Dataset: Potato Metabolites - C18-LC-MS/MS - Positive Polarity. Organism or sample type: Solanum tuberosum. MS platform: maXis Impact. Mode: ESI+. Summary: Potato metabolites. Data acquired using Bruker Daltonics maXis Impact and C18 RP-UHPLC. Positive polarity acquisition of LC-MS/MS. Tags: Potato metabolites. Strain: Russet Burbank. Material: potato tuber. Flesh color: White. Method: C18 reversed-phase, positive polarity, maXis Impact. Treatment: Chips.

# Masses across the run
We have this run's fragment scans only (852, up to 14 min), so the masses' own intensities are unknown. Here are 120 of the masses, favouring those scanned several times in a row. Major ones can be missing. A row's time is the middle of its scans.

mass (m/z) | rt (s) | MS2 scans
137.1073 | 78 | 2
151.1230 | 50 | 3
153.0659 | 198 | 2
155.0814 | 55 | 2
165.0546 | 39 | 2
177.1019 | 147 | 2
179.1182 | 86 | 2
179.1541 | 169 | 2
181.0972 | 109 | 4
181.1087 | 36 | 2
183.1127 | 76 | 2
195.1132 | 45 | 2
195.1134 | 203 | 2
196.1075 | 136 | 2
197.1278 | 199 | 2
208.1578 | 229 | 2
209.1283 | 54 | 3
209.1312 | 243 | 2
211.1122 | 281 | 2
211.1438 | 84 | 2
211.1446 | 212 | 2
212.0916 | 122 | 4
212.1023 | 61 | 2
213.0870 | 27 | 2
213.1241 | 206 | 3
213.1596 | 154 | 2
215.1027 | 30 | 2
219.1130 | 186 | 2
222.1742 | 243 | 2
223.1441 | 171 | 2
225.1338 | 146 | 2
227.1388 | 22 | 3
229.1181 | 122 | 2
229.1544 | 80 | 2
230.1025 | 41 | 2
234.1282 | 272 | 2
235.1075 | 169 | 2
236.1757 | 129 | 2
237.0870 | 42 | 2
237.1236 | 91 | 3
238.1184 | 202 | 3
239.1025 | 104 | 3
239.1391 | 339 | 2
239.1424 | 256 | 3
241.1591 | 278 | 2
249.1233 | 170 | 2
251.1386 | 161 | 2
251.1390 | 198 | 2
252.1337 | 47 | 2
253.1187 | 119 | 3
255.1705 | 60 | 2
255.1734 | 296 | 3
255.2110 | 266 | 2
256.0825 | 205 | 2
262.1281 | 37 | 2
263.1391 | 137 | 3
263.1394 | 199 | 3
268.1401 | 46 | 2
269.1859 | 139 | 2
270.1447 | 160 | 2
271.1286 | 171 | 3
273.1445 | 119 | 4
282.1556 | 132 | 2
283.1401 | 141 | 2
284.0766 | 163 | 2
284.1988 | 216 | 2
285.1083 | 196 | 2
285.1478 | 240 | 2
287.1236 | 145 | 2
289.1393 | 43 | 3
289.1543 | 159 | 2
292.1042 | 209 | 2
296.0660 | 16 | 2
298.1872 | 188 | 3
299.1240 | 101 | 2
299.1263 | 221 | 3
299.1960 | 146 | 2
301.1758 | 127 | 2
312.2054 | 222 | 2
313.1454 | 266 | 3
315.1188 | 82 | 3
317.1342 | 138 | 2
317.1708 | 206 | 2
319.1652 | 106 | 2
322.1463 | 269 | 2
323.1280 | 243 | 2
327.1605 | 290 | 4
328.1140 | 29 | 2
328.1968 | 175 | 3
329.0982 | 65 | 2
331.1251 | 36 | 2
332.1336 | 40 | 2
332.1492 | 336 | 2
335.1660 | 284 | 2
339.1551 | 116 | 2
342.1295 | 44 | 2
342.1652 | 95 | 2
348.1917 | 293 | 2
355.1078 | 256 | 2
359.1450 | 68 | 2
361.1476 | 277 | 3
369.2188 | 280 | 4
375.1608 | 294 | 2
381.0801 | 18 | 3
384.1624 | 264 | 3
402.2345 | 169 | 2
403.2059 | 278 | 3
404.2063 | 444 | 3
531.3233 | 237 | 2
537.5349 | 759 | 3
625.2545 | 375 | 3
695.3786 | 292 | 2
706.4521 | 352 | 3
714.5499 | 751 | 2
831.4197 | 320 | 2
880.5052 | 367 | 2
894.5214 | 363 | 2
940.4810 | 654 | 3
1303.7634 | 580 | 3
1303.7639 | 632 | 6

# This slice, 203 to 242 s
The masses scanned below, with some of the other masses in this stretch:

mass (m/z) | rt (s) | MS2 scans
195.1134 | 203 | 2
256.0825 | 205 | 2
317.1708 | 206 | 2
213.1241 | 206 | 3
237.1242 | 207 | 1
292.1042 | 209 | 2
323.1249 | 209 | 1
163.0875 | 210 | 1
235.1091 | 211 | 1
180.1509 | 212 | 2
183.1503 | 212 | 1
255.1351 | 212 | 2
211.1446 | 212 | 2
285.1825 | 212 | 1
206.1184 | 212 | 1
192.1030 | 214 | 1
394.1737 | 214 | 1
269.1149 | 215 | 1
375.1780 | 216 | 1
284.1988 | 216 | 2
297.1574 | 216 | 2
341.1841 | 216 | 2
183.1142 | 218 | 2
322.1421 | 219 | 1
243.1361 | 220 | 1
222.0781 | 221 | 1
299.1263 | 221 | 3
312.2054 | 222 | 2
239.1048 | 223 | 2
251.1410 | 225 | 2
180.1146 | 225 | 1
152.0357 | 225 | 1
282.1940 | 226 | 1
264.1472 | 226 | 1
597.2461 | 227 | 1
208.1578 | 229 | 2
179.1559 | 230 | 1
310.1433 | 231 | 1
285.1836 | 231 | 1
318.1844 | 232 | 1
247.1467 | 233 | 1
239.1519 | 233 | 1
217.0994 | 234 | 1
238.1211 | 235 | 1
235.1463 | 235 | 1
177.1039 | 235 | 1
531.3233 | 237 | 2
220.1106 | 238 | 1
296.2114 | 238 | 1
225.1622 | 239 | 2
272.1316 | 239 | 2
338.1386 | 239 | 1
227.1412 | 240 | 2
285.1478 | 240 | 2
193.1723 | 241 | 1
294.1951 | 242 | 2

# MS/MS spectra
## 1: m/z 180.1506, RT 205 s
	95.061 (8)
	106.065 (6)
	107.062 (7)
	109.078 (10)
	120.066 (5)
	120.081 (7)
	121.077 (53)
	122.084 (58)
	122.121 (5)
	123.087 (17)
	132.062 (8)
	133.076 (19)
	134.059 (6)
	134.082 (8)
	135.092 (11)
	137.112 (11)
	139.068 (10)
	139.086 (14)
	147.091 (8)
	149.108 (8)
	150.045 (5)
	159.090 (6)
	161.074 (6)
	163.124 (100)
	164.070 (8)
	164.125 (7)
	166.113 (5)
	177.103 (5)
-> C10H18N3+; most likely C10H17N3 as [M+H]+. No structure assigned.
Peak assignments: 163.124 C10H15N2+ | 149.108 C9H13N2+ | 122.084 C7H10N2+• | 121.077 C7H9N2+ | 120.081 C8H10N+ | 106.065 C7H8N+ | 95.061 C5H7N2+

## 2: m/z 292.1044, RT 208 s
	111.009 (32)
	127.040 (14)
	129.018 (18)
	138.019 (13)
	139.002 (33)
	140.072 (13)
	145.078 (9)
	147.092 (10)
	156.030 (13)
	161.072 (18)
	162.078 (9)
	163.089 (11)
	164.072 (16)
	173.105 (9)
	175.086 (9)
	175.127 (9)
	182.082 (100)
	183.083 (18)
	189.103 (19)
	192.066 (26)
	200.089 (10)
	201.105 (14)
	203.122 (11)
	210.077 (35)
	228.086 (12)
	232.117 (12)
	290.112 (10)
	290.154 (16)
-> Best ion formula, uncertain: C11H18NO8+. A better scan would help confirm this.
Possible structures for C11H17NO8 [M+H]+ (probability): 0.06 CC(C)C(NC(=O)CC(O)(CC(=O)O)C(=O)O)C(=O)O (in silico) | 0.05 CC(C)C(NC(=O)C(O)(CC(=O)O)CC(=O)O)C(=O)O (in silico) | 0.89 something else
Peak assignments: 228.086 C10H14NO5+ | 210.077 C10H12NO4+ | 192.066 C10H10NO3+ | 182.082 C9H12NO3+ | 156.030 C6H6NO4+ | 138.019 C6H4NO3+ | 129.018 C5H5O4+ | 127.040 C6H7O3+

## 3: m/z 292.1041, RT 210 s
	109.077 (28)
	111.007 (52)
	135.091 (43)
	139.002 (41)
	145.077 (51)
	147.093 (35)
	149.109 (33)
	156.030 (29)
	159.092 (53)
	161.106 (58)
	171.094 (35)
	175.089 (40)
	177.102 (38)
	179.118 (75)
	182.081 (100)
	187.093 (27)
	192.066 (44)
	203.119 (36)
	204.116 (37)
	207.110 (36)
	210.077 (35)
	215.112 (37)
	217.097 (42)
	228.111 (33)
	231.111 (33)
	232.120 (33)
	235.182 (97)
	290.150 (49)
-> Best ion formula, uncertain: C11H18NO8+. A better scan would help confirm this. Much of the strong signal is not assigned to this ion.

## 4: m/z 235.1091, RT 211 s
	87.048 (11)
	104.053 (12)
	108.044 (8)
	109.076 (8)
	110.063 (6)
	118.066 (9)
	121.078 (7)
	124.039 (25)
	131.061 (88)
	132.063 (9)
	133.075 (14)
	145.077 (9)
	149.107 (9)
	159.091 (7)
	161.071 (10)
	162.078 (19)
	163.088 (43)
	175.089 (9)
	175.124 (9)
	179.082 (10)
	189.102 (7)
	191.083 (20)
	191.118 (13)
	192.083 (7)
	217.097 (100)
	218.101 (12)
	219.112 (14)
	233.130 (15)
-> C12H15N2O3+; most likely C12H14N2O3 as [M+H]+. No structure assigned.
Peak assignments: 217.097 C12H13N2O2+ | 191.118 C11H15N2O+ | 191.083 C10H11N2O2+ | 189.102 C11H13N2O+ | 179.082 C9H11N2O2+ | 163.088 C9H11N2O+ | 162.078 C9H10N2O+• | 161.071 C9H9N2O+ | 159.091 C10H11N2+ | 149.107 C9H13N2+ | 145.077 C9H9N2+ | 133.075 C8H9N2+ | 131.061 C8H7N2+ | 124.039 C6H6NO2+ | 109.076 C6H9N2+ | 108.044 C6H6NO+

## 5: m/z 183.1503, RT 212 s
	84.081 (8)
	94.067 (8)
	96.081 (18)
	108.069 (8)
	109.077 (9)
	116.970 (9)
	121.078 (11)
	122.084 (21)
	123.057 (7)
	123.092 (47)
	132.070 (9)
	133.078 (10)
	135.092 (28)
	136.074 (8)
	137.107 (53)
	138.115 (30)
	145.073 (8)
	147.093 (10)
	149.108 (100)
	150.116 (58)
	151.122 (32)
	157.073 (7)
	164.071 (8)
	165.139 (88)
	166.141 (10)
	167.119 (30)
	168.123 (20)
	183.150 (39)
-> C10H19N2O+; most likely C10H18N2O as [M+H]+. No structure assigned. Likely class: Azoles.
Peak assignments: 183.150 precursor | 167.119 C9H15N2O+ | 165.139 C10H17N2+ | 151.122 C9H15N2+ | 150.116 C9H14N2+• | 149.108 C9H13N2+ | 137.107 C8H13N2+ | 123.092 C7H11N2+ | 122.084 C7H10N2+• | 109.077 C6H9N2+ | 96.081 C6H10N+ | 84.081 C5H10N+

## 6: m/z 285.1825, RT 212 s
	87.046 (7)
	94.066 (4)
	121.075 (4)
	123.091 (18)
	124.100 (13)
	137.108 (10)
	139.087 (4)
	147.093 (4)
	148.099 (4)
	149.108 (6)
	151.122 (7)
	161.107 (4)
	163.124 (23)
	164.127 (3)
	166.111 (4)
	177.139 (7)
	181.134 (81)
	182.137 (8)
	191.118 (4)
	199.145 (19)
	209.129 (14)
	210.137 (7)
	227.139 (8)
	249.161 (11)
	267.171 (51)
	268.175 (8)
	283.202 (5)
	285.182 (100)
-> Ion formula C14H25N2O4+; adduct and structure open.
Peak assignments: 285.182 precursor | 267.171 C14H23N2O3+ | 249.161 C14H21N2O2+ | 227.139 C11H19N2O3+ | 209.129 C11H17N2O2+ | 199.145 C10H19N2O2+ | 191.118 C11H15N2O+ | 181.134 C10H17N2O+ | 177.139 C11H17N2+ | 163.124 C10H15N2+ | 151.122 C9H15N2+ | 149.108 C9H13N2+ | 139.087 C7H11N2O+ | 137.108 C8H13N2+ | 123.091 C7H11N2+ | 121.075 C7H9N2+ | 94.066 C6H8N+

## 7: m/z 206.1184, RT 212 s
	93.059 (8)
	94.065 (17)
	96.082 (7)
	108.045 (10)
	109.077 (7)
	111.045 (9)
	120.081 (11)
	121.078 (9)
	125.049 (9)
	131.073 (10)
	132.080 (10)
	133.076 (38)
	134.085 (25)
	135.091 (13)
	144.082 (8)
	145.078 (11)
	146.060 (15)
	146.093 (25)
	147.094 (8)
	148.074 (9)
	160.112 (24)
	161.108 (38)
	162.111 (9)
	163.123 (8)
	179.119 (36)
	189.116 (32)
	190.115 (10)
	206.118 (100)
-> C12H16NO2+; most likely C12H15NO2 as [M+H]+. No structure assigned.

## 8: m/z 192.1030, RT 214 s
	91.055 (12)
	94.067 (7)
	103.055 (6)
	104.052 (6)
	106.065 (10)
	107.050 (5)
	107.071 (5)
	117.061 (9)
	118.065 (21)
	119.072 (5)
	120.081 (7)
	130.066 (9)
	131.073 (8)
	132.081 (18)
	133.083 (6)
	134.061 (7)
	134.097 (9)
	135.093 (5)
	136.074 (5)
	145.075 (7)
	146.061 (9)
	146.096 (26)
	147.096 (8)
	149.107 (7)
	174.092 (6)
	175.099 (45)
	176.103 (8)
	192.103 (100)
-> Ion formula C11H14NO2+; adduct and structure open.
Peak assignments: 192.103 precursor | 175.099 C11H13NO+• | 174.092 C11H12NO+ | 146.096 C10H12N+ | 146.061 C9H8NO+ | 134.097 C9H12N+ | 132.081 C9H10N+ | 131.073 C9H9N+• | 130.066 C9H8N+ | 120.081 C8H10N+ | 119.072 C8H9N+• | 118.065 C8H8N+ | 107.050 C7H7O+ | 106.065 C7H8N+ | 103.055 C8H7+ | 91.055 C7H7+

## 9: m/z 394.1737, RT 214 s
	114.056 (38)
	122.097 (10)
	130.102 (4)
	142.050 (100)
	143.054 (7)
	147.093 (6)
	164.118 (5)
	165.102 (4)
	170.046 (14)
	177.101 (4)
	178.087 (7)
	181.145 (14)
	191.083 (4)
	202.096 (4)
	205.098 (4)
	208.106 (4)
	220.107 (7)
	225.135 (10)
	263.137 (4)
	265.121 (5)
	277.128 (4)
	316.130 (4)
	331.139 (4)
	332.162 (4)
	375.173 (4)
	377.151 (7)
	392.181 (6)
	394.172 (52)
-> C17H24N5O6+; most likely C17H23N5O6 as [M+H]+. No structure assigned.
Peak assignments: 394.172 precursor | 331.139 C16H19N4O4+ | 316.130 C16H18N3O4+ | 277.128 C13H17N4O3+ | 225.135 C10H17N4O2+ | 220.107 C11H14N3O2+ | 181.145 C9H17N4+ | 178.087 C10H12NO2+ | 165.102 C9H13N2O+ | 164.118 C9H14N3+ | 142.050 C6H8NO3+ | 122.097 C8H12N+ | 114.056 C5H8NO2+

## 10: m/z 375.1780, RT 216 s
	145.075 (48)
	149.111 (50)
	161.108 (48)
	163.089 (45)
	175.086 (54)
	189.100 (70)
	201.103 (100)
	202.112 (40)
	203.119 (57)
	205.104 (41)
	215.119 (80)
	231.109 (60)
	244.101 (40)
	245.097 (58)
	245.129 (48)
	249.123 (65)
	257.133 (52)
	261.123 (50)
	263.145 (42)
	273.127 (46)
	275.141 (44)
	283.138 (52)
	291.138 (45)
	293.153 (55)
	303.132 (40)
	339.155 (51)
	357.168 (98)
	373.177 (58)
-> Best ion formula, uncertain: C16H27N2O8+. A better scan would help confirm this.
Peak assignments: 339.155 C16H23N2O6+ | 283.138 C11H23O8+ | 275.141 C15H19N2O3+ | 273.127 C8H21N2O8+ | 261.123 C14H17N2O3+ | 257.133 C8H21N2O7+ | 249.123 C13H17N2O3+ | 245.129 C14H17N2O2+ | 245.097 C6H17N2O8+ | 244.101 C7H18NO8+ | 215.119 C13H15N2O+ | 203.119 C12H15N2O+ | 201.103 C12H13N2O+ | 175.086 C10H11N2O+ | 161.108 C10H13N2+ | 145.075 C9H9N2+

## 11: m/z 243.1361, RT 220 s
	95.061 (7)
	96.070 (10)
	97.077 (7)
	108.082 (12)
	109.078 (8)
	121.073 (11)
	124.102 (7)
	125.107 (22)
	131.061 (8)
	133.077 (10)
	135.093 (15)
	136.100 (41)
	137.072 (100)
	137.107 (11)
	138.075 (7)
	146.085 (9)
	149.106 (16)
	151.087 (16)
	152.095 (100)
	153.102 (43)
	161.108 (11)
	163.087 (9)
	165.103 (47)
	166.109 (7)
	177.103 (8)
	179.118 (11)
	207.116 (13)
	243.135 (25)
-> C11H19N2O4+; most likely C11H18N2O4 as [M+H]+. No structure assigned.
Peak assignments: 243.135 precursor | 179.118 C10H15N2O+ | 177.103 C10H13N2O+ | 163.087 C9H11N2O+ | 161.108 C10H13N2+ | 153.102 C8H13N2O+ | 152.095 C8H12N2O+• | 151.087 C8H11N2O+ | 149.106 C9H13N2+ | 137.107 C8H13N2+ | 137.072 C7H9N2O+ | 136.100 C8H12N2+• | 133.077 C8H9N2+ | 131.061 C8H7N2+ | 125.107 C7H13N2+ | 108.082 C7H10N+ | 97.077 C5H9N2+ | 95.061 C5H7N2+

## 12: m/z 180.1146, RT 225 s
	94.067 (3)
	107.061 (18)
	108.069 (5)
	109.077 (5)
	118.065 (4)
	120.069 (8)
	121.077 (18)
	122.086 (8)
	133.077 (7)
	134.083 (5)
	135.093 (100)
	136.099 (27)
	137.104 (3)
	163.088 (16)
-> C9H14N3O+; most likely C9H13N3O as [M+H]+. No structure assigned.

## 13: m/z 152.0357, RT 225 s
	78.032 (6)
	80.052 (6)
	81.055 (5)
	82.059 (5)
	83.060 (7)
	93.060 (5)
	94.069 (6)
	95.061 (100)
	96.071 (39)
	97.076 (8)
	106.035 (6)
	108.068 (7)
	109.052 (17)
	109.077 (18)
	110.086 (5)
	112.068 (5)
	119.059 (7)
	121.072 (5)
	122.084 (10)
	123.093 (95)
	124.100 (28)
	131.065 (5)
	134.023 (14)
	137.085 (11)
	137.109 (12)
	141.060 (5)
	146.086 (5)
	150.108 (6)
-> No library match. No confident formula.

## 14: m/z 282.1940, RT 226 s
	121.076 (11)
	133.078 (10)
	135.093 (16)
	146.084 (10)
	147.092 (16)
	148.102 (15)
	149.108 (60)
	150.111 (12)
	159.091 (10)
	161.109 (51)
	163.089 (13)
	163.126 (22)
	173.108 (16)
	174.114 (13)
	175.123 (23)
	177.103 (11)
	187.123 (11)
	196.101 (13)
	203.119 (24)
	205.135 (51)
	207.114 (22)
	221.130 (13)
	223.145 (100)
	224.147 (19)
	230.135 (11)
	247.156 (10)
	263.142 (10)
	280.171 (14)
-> Best ion formula, uncertain: C13H24N5O2+.
Peak assignments: 247.156 C13H19N4O+ | 223.145 C12H19N2O2+ | 221.130 C12H17N2O2+ | 205.135 C12H17N2O+ | 203.119 C12H15N2O+ | 187.123 C12H15N2+ | 177.103 C10H13N2O+ | 175.123 C11H15N2+ | 174.114 C11H14N2+• | 173.108 C11H13N2+ | 159.091 C10H11N2+ | 149.108 C9H13N2+ | 121.076 C7H9N2+

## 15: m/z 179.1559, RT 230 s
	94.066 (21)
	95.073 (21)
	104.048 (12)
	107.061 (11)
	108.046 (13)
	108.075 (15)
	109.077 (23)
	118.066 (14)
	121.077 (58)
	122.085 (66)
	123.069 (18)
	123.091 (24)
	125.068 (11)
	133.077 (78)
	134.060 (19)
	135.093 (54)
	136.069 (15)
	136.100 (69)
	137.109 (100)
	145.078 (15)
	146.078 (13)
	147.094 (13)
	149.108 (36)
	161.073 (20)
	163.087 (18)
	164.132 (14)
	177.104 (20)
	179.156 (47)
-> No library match. No confident formula. Precursor loses C3H6 to 137.109. By mass alone: 94.066 C6H8N+.

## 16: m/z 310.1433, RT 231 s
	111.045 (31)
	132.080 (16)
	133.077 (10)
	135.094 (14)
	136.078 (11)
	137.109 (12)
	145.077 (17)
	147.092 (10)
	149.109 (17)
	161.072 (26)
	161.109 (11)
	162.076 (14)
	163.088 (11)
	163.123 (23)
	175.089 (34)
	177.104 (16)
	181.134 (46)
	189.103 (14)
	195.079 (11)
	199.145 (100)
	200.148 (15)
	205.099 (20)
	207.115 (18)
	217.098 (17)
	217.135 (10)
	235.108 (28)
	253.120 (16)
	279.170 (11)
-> Best ion formula, uncertain: C13H25ClNO5+. The call may need more than this one scan.
Peak assignments: 253.120 C11H22ClO4+ | 235.108 C11H20ClO3+ | 217.135 C12H22ClO+ | 217.098 C11H18ClO2+ | 207.115 C10H20ClO2+ | 205.099 C10H18ClO2+ | 195.079 C8H16ClO3+ | 189.103 C10H18ClO+ | 177.104 C9H18ClO+ | 175.089 C9H16ClO+ | 163.088 C8H16ClO+ | 162.076 C6H12NO4+ | 161.109 C9H18Cl+ | 161.072 C8H14ClO+ | 149.109 C8H18Cl+ | 145.077 C8H14Cl+ | 133.077 C7H14Cl+ | 111.045 C6H7O2+

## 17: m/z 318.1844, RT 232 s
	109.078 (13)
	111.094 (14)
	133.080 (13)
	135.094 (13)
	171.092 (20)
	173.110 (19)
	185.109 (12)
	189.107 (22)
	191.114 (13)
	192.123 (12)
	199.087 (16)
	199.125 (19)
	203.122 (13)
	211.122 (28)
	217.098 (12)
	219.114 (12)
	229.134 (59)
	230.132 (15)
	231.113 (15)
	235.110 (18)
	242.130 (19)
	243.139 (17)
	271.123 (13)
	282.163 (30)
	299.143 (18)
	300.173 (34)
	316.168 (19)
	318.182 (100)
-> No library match. Tentative formulas, best first: C14H28N3O3S+ 0.11. Precursor loses H2O to 300.173, 2 H2O to 282.163.

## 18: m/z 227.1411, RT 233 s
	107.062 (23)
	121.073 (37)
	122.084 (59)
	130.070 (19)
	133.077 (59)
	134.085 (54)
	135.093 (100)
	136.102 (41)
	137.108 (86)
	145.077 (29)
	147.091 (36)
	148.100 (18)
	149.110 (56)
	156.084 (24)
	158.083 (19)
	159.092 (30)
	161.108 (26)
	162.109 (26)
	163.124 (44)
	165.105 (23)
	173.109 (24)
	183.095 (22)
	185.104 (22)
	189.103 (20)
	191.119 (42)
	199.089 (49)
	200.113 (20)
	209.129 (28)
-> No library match. No confident formula. Precursor loses H2O to 209.129, 2 H2O to 191.119, 3 H2O to 173.109. By mass alone: 137.108 C8H13N2+.

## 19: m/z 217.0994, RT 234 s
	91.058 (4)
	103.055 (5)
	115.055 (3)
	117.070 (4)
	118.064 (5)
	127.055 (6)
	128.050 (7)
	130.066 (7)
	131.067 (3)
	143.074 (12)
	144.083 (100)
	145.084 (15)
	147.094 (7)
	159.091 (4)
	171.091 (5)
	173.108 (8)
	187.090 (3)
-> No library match. No confident formula. By mass alone: 130.066 C9H8N+, 128.050 C9H6N+, 103.055 C8H7+.

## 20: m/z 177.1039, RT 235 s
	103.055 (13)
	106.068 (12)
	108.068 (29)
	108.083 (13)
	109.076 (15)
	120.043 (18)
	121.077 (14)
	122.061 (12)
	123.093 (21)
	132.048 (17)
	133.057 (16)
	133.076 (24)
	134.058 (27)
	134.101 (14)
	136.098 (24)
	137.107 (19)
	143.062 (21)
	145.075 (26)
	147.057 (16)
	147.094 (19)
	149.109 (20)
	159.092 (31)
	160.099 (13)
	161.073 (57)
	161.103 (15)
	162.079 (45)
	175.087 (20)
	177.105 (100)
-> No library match. No confident formula. Precursor loses CO to 149.109. By mass alone: 122.061 C7H8NO+, 109.076 C6H9N2+, 103.055 C8H7+.

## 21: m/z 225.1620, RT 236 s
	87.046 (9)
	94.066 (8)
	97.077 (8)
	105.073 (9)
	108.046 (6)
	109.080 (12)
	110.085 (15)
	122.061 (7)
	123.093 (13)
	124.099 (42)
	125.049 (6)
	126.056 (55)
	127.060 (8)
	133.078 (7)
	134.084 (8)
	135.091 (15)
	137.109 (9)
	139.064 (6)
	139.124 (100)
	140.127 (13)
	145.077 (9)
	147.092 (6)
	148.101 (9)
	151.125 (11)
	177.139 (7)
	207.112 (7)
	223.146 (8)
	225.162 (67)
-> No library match. No confident formula. By mass alone: 139.124 C8H15N2+, 122.061 C7H8NO+, 97.077 C5H9N2+, 94.066 C6H8N+.

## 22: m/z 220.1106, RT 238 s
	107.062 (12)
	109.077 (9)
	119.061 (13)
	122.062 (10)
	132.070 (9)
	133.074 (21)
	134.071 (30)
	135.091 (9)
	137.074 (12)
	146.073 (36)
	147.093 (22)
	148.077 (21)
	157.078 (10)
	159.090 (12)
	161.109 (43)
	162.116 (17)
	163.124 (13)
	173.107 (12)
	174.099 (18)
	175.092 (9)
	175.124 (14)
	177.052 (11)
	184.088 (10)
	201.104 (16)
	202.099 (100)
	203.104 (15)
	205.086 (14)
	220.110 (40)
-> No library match. No confident formula. Precursor loses H2O to 202.099.

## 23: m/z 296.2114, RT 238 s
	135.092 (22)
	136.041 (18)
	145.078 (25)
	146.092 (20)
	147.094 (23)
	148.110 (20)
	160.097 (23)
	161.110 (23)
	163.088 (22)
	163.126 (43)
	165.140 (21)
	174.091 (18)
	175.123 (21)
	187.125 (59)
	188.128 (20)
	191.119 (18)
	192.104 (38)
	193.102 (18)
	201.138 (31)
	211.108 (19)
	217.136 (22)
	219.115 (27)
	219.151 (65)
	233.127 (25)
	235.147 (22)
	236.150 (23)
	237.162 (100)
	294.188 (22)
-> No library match. No confident formula.

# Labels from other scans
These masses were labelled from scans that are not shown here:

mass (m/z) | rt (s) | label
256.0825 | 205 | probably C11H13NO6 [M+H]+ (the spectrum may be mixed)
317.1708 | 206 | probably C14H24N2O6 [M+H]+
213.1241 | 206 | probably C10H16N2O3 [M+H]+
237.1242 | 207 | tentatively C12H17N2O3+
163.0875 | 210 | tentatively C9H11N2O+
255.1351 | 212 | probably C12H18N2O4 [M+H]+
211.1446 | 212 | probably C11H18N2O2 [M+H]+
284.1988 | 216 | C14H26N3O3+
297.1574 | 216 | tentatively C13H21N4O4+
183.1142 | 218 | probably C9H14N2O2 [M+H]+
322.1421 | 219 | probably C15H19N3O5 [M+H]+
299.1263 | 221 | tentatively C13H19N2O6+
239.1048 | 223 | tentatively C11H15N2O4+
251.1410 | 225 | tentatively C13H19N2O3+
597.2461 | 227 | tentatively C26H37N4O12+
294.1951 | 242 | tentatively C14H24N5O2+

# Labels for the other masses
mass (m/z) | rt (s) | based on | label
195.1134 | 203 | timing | probably [M+H-H2O]+ of the molecule that gives 213.1241 (C10H16N2O3)
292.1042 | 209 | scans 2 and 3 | tentatively C11H18NO8+
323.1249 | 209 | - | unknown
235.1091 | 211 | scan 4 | probably C12H14N2O3 [M+H]+
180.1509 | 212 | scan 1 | probably C10H17N3 [M+H]+
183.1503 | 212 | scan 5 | probably C10H18N2O [M+H]+
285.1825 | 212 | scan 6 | C14H25N2O4+
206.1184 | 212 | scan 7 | probably C12H15NO2 [M+H]+
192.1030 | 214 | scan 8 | C11H14NO2+
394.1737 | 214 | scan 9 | probably C17H23N5O6 [M+H]+
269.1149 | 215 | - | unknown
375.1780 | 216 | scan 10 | tentatively C16H27N2O8+
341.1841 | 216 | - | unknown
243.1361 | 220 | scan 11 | probably C11H18N2O4 [M+H]+
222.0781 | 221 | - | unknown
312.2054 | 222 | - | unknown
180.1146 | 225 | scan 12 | probably C9H13N3O [M+H]+
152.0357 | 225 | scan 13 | unknown
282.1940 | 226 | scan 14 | tentatively C13H24N5O2+
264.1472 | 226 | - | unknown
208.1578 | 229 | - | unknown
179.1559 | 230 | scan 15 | unknown
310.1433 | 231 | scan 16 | tentatively C13H25ClNO5+
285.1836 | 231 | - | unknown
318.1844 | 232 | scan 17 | unknown
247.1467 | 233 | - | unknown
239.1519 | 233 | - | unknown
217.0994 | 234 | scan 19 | unknown
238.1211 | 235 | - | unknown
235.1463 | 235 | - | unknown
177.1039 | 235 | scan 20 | unknown
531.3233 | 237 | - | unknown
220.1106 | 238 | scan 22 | unknown
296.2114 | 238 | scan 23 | unknown
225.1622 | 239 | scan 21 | unknown
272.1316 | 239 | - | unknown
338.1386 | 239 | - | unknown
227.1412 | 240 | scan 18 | unknown
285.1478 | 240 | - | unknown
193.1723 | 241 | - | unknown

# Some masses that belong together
- At 206 s, 2 masses probably come from one molecule, C10H16N2O3: 213.1241 [M+H]+ and 195.1134 [M+H-H2O]+.